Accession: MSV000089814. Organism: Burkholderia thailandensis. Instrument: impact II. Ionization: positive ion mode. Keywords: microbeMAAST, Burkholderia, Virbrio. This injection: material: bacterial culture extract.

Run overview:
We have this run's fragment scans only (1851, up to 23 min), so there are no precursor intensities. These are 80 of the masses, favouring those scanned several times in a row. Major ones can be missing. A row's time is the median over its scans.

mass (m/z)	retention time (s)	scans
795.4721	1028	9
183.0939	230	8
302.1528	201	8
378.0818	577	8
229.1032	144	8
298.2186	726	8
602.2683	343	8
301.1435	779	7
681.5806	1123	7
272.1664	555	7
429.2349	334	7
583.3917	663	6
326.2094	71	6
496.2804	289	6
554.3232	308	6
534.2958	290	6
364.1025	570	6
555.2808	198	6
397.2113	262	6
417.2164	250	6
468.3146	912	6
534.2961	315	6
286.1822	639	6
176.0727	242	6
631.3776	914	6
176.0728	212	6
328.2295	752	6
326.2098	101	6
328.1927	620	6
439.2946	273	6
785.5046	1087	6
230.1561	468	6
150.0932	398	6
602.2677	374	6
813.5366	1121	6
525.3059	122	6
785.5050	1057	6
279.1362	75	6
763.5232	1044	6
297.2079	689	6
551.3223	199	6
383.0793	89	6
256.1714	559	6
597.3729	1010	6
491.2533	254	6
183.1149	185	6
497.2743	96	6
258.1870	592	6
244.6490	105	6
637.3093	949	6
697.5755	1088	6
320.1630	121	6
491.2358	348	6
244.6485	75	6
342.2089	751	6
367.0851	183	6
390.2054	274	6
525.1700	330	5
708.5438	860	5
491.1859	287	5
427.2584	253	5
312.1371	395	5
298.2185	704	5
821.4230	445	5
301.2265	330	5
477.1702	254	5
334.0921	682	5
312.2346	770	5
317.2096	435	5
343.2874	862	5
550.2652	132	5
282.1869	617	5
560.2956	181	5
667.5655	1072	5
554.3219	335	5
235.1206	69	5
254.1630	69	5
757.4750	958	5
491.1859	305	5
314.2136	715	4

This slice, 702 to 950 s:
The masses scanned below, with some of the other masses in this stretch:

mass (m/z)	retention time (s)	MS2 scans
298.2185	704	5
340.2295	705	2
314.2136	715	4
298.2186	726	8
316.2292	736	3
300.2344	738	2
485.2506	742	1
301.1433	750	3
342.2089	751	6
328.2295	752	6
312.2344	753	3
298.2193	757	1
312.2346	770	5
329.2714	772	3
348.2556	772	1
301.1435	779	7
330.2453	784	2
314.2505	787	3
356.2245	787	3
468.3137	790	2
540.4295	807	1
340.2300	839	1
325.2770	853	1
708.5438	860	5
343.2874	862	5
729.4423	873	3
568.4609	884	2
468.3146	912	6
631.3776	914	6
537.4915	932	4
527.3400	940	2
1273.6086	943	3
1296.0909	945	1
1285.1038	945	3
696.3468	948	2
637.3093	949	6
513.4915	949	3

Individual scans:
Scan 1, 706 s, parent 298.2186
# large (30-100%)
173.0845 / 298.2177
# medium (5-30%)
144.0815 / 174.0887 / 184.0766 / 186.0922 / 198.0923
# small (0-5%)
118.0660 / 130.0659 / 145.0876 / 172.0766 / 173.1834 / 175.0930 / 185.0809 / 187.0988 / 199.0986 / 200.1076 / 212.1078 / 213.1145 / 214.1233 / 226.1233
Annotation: Ion C20H28NO+, likely [M+H]+ of C20H27NO; structure open. Confidence 0.97. Likely class: Quinolines and derivatives.
Peak formulas, by exact mass: m/z 298.2177 C20H28NO+ (precursor) | m/z 212.1078 C14H14NO+ loss of C6H14 | m/z 200.1076 C13H14NO+ loss of C7H14 | m/z 198.0923 C13H12NO+ | m/z 186.0922 C12H12NO+ | m/z 184.0766 C12H10NO+ | m/z 173.0845 C11H11NO+• | m/z 172.0766 C11H10NO+ | m/z 144.0815 C10H10N+
Chance of each structure for C20H27NO [M+H]+: 2-dec-2-enyl-3-methyl-1H-quinolin-4-one, CCCCCCCC=CCc1[nH]c2ccccc2c(=O)c1C (in silico) (8%) | 3-ethyl-2-non-2-enyl-1H-quinolin-4-one, CCCCCCC=CCc1[nH]c2ccccc2c(=O)c1CC (7%) | 1,3-dimethyl-2-[(E)-non-2-enyl]quinolin-4-one, CCCCCCC=CCc1c(C)c(=O)c2ccccc2n1C (4%) | none of these (81%)

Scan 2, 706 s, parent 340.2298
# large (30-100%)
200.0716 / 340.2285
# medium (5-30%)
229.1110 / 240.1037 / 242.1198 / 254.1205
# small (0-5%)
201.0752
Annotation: Ion C22H30NO2+, likely [M+H]+ of C22H29NO2; structure open. Confidence 0.80.
Peak formulas, by exact mass: m/z 340.2285 C22H30NO2+ (precursor) | m/z 254.1205 C16H16NO2+ loss of C6H14 | m/z 242.1198 C15H16NO2+ loss of C7H14 | m/z 240.1037 C15H14NO2+ | m/z 229.1110 C14H15NO2+• | m/z 200.0716 C12H10NO2+

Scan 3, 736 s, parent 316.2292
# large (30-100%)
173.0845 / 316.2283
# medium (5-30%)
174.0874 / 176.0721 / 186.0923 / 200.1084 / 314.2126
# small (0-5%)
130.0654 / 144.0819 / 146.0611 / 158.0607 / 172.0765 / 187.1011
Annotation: Ion C20H30NO2+, likely [M+H]+ of C20H29NO2; structure open. Confidence 0.99. Likely class: Quinolines and derivatives.
Peak formulas, by exact mass: m/z 316.2283 C20H30NO2+ (precursor) | m/z 200.1084 C13H14NO+ | m/z 186.0923 C12H12NO+ | m/z 176.0721 C10H10NO2+ | m/z 173.0845 C11H11NO+• | m/z 172.0765 C11H10NO+ | m/z 158.0607 C10H8NO+ | m/z 146.0611 C9H8NO+ | m/z 144.0819 C10H10N+ | m/z 130.0654 C9H8N+
Chance of each structure for C20H29NO2 [M+H]+: 2-decyl-1-hydroxy-3-methylquinolin-4-one, CCCCCCCCCCc1c(C)c(=O)c2ccccc2n1O (25%) | 3-decyl-1-hydroxy-2-methylquinolin-4-one, CCCCCCCCCCc1c(C)n(O)c2ccccc2c1=O (7%) | 1-methoxy-3-methyl-2-nonylquinolin-4-one, CCCCCCCCCc1c(C)c(=O)c2ccccc2n1OC (6%) | none of these (62%)

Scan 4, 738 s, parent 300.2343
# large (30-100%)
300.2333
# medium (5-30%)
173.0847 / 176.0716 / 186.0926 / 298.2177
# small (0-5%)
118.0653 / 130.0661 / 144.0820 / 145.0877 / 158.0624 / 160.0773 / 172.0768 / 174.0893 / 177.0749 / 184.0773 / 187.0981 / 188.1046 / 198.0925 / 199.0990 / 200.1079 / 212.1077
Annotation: Ion C20H30NO+, likely [M+H]+ of C20H29NO; structure open. Confidence 0.99. Likely class: Quinolines and derivatives.
Peak formulas, by exact mass: m/z 300.2333 C20H30NO+ (precursor) | m/z 200.1079 C13H14NO+ | m/z 186.0926 C12H12NO+ | m/z 173.0847 C11H11NO+• | m/z 172.0768 C11H10NO+ | m/z 144.0820 C10H10N+ | m/z 130.0661 C9H8N+
Chance of each structure for C20H29NO [M+H]+: 2-decyl-3-methyl-1H-quinolin-4-one, CCCCCCCCCCc1[nH]c2ccccc2c(=O)c1C (in silico) (19%) | 2-Undecyl-4(1H)-quinolinone, CCCCCCCCCCCc1cc(=O)c2ccccc2[nH]1 (4%) | CCCCCCCCCCc1cc(OC)c2ccccc2n1 (4%) | 2-(6,7-dimethyloctyl)-3-methyl-1H-quinolin-4-one, Cc1c(CCCCCC(C)C(C)C)[nH]c2ccccc2c1=O (4%) | 1-methyl-2-n-decylquinolin-4(1h)-one, CCCCCCCCCCc1cc(=O)c2ccccc2n1C (3%) | none of these (66%)

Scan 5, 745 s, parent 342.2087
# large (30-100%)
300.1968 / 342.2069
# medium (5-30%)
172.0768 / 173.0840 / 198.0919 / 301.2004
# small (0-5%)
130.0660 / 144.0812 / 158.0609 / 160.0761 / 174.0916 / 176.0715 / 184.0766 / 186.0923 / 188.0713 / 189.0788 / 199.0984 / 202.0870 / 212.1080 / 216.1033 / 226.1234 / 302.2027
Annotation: The ion is C21H28NO3+. Confidence 0.94. Likely class: Quinolines and derivatives.
Peak formulas, by exact mass: m/z 342.2069 C21H28NO3+ (precursor) | m/z 300.1968 C19H26NO2+ loss of C2H2O | m/z 198.0919 C13H12NO+ | m/z 176.0715 C10H10NO2+ | m/z 174.0916 C11H12NO+ | m/z 172.0768 C11H10NO+

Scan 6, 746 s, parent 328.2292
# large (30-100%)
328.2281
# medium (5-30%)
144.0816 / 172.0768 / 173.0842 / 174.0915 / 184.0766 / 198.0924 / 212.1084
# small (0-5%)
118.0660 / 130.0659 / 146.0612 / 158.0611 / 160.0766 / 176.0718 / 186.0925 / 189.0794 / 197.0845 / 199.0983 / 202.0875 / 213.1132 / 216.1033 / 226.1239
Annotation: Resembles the [M+H]+ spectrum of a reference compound (CCCCCCC=CCc1c(C)c(O)c2ccccc2[n+]1[O-], m/z 300.1958); the precursor differs by +C2H4. That gives C21H29NO2 ([M+H]+).
Peak formulas, by exact mass: m/z 328.2281 C21H30NO2+ (precursor) | m/z 226.1239 C15H16NO+ | m/z 216.1033 C13H14NO2+ | m/z 212.1084 C14H14NO+ | m/z 202.0875 C12H12NO2+ | m/z 198.0924 C13H12NO+ | m/z 197.0845 C13H11NO+• | m/z 189.0794 C11H11NO2+• | m/z 186.0925 C12H12NO+ | m/z 184.0766 C12H10NO+ | m/z 176.0718 C10H10NO2+ | m/z 174.0915 C11H12NO+ | m/z 173.0842 C11H11NO+• | m/z 172.0768 C11H10NO+ | m/z 160.0766 C10H10NO+ | m/z 158.0611 C10H8NO+ | m/z 146.0612 C9H8NO+ | m/z 144.0816 C10H10N+ | m/z 130.0659 C9H8N+ | m/z 118.0660 C8H8N+

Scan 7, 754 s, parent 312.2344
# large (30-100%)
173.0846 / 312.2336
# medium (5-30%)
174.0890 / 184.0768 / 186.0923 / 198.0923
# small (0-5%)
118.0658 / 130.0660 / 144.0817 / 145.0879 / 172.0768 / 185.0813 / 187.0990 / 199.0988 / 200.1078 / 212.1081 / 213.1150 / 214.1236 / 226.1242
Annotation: C21H29NO, [M+H]+, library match (level 2). SMILES CCCCCCCCC=CCc1[nH]c2ccccc2c(=O)c1C Branching and double-bond position are not determined by this spectrum.
Peak formulas, by exact mass: m/z 312.2336 C21H30NO+ (precursor) | m/z 214.1236 C14H16NO+ loss of C7H14 | m/z 212.1081 C14H14NO+ | m/z 200.1078 C13H14NO+ | m/z 198.0923 C13H12NO+ | m/z 186.0923 C12H12NO+ | m/z 184.0768 C12H10NO+ | m/z 173.0846 C11H11NO+• | m/z 172.0768 C11H10NO+ | m/z 144.0817 C10H10N+ | m/z 130.0660 C9H8N+

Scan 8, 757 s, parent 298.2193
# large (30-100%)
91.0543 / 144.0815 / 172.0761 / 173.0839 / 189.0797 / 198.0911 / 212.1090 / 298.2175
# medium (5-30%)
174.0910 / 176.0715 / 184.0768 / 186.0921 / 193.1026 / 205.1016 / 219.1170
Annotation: Ion C20H28NO+, likely [M+H]+ of C20H27NO; structure open. Confidence 0.95. Likely class: Quinolines and derivatives.
Peak formulas, by exact mass: m/z 298.2175 C20H28NO+ (precursor) | m/z 212.1090 C14H14NO+ loss of C6H14 | m/z 198.0911 C13H12NO+ | m/z 186.0921 C12H12NO+ | m/z 184.0768 C12H10NO+ | m/z 173.0839 C11H11NO+• | m/z 172.0761 C11H10NO+ | m/z 144.0815 C10H10N+ | m/z 91.0543 C7H7+
Chance of each structure for C20H27NO [M+H]+: 3-ethyl-2-non-1-enyl-1H-quinolin-4-one, CCCCCCCC=Cc1[nH]c2ccccc2c(=O)c1CC (11%) | 1,3-dimethyl-2-[(E)-non-2-enyl]quinolin-4-one, CCCCCCC=CCc1c(C)c(=O)c2ccccc2n1C (7%) | 2-dec-2-enyl-3-methyl-1H-quinolin-4-one, CCCCCCCC=CCc1[nH]c2ccccc2c(=O)c1C (in silico) (6%) | 2-[(E)-dec-1-enyl]-1-methylquinolin-4-one, CCCCCCCCC=Cc1cc(=O)c2ccccc2n1C (4%) | none of these (72%)

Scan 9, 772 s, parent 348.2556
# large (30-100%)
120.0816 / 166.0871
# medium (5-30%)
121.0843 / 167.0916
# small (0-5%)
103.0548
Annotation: The ion is C21H34NO3+. Confidence 1.00. Likely class: Carboxylic acids and derivatives.
Peak formulas, by exact mass: m/z 166.0871 C9H12NO2+ | m/z 120.0816 C8H10N+

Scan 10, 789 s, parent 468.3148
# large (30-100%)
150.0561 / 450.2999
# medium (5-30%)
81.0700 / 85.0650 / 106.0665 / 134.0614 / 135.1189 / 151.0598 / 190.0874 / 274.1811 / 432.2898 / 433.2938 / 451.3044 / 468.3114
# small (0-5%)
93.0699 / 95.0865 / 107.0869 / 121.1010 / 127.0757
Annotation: Ion C29H42NO4+, likely [M+H]+ of C29H41NO4; structure open. Confidence 0.91. Likely class: Prenol lipids.
Peak formulas, by exact mass: m/z 468.3114 C29H42NO4+ (precursor) | m/z 450.2999 C29H40NO3+ loss of H2O | m/z 432.2898 C29H38NO2+ loss of 2 H2O | m/z 274.1811 C17H24NO2+ | m/z 190.0874 C11H12NO2+ | m/z 150.0561 C8H8NO2+ | m/z 134.0614 C8H8NO+ | m/z 127.0757 C7H11O2+ | m/z 107.0869 C8H11+ | m/z 106.0665 C7H8N+ | m/z 85.0650 C5H9O+ | m/z 81.0700 C6H9+
Chance of each structure for C29H41NO4 [M+H]+: Xanthomonic acid, CC(=CCCC(C)=CCc1cc(C(=O)O)ccc1N)CCC=C(C)CCC=C(C)CCC(=O)O (48%) | none of these (52%)

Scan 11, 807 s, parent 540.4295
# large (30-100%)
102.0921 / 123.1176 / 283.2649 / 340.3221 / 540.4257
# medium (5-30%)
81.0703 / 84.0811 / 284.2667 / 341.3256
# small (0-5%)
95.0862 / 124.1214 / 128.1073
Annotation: Ion C31H58NO6+, likely [M+H]+ of C31H57NO6; structure open. Confidence 0.95. Likely class: Fatty Acyls.
Peak formulas, by exact mass: m/z 540.4257 C31H58NO6+ (precursor) | m/z 340.3221 C21H42NO2+ | m/z 283.2649 C18H35O2+ | m/z 128.1073 C7H14NO+ | m/z 123.1176 C9H15+ | m/z 102.0921 C5H12NO+ | m/z 95.0862 C7H11+ | m/z 84.0811 C5H10N+ | m/z 81.0703 C6H9+
Chance of each structure for C31H57NO6 [M+H]+: CCCCCCCCCCCCCCCC(=O)OCCN1C(C)(C)CC(OC(=O)CCC(=O)O)CC1(C)C (in silico) (23%) | none of these (77%)

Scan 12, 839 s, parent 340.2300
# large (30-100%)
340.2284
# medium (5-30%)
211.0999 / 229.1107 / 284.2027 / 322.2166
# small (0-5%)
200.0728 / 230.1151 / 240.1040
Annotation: Ion C22H30NO2+, likely [M+H]+ of C22H29NO2; structure open. Confidence 0.72.
Peak formulas, by exact mass: m/z 340.2284 C22H30NO2+ (precursor) | m/z 322.2166 C22H28NO+ loss of H2O | m/z 284.2027 C19H26NO+ loss of C3H4O | m/z 240.1040 C15H14NO2+ | m/z 229.1107 C14H15NO2+• | m/z 211.0999 C14H13NO+• | m/z 200.0728 C12H10NO2+

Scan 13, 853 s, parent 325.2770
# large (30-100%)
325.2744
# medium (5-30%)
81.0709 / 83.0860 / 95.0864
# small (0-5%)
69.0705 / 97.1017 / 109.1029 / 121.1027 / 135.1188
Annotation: The ion is C20H37O3+. Confidence 0.99. Likely class: Glycerolipids.
Peak formulas, by exact mass: m/z 325.2744 C20H37O3+ (precursor) | m/z 121.1027 C9H13+ | m/z 97.1017 C7H13+ | m/z 95.0864 C7H11+ | m/z 83.0860 C6H11+ | m/z 81.0709 C6H9+ | m/z 69.0705 C5H9+

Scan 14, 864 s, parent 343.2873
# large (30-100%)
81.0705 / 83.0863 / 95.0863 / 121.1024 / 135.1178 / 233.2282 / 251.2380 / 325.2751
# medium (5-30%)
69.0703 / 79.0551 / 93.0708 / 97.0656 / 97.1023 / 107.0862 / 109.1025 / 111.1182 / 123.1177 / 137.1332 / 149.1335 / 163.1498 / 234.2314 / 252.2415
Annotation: [M+H]+ of MG 17:1, C20H38O4. Confidence 0.98.
Peak formulas, by exact mass: m/z 325.2751 C20H37O3+ loss of H2O | m/z 251.2380 C17H31O+ loss of C3H8O3 | m/z 233.2282 C17H29+ | m/z 163.1498 C12H19+ | m/z 149.1335 C11H17+ | m/z 137.1332 C10H17+ | m/z 135.1178 C10H15+ | m/z 123.1177 C9H15+ | m/z 121.1024 C9H13+ | m/z 111.1182 C8H15+ | m/z 109.1025 C8H13+ | m/z 107.0862 C8H11+ | m/z 97.1023 C7H13+ | m/z 97.0656 C6H9O+ | m/z 95.0863 C7H11+ | m/z 93.0708 C7H9+ | m/z 83.0863 C6H11+ | m/z 81.0705 C6H9+ | m/z 79.0551 C6H7+ | m/z 69.0703 C5H9+

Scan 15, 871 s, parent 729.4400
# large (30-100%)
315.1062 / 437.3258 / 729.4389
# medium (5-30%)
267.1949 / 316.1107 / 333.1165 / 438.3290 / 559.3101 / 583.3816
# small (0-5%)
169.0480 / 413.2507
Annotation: Ion C36H66NaO13+, likely [M+Na]+ of C36H66O13; structure open. Confidence 0.98. Likely class: Fatty Acyls.
Peak formulas, by exact mass: m/z 729.4389 C36H66NaO13+ (precursor) | m/z 583.3816 C30H56NaO9+ | m/z 559.3101 C26H48NaO11+ | m/z 413.2507 C20H38NaO7+ | m/z 333.1165 C12H22NaO9+ | m/z 315.1062 C12H20NaO8+ | m/z 267.1949 C14H28NaO3+ | m/z 169.0480 C6H10NaO4+
Chance of each structure for C36H66O13 [M+Na]+: CCCCCCCCCCCC(CC(=O)OC(CCCCCCC)CC(=O)O)OC1OC(C)C(O)C(O)C1OC1OC(C)C(O)C(O)C1O (in silico) (19%) | none of these (81%)

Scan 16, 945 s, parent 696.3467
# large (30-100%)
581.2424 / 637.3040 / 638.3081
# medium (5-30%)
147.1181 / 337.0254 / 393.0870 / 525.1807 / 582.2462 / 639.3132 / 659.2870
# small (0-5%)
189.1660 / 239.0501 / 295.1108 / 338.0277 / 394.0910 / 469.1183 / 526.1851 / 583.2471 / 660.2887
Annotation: C37H43FN9O4+ fits the precursor's mass; [M+H]+ of C37H42FN9O4. Structure not assigned.
Peak formulas, by exact mass: m/z 637.3040 C35H38FN8O3+ loss of C2H5NO | m/z 581.2424 C31H30FN8O3+ | m/z 525.1807 C27H22FN8O3+ | m/z 469.1183 C23H14FN8O3+

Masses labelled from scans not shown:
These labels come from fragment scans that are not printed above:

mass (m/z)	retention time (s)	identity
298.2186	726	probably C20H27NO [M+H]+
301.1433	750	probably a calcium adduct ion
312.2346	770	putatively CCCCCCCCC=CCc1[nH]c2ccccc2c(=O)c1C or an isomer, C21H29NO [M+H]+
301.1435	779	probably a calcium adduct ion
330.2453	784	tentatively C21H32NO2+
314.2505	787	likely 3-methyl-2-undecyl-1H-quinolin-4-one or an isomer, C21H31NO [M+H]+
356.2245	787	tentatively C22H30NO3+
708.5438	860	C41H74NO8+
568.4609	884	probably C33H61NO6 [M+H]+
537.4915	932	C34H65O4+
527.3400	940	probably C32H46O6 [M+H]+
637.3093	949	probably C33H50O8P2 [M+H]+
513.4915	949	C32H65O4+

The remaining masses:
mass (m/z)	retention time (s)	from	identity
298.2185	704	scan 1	probably C20H27NO [M+H]+
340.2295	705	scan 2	probably C22H29NO2 [M+H]+
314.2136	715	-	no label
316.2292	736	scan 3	probably C20H29NO2 [M+H]+
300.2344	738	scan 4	probably C20H29NO [M+H]+
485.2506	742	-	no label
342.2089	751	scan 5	C21H28NO3+
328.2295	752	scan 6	probably C21H29NO2 [M+H]+
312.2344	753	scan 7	putatively CCCCCCCCC=CCc1[nH]c2ccccc2c(=O)c1C or an isomer, C21H29NO [M+H]+
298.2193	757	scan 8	probably C20H27NO [M+H]+
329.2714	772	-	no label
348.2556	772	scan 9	C21H34NO3+
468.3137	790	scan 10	probably C29H41NO4 [M+H]+
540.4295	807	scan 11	probably C31H57NO6 [M+H]+
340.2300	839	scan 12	probably C22H29NO2 [M+H]+
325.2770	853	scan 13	C20H37O3+
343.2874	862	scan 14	MG 17:1, C20H38O4 [M+H]+
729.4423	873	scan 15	probably C36H66O13 [M+Na]+
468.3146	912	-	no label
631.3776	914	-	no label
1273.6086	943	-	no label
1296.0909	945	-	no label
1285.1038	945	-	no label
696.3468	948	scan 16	probably C37H42FN9O4 [M+H]+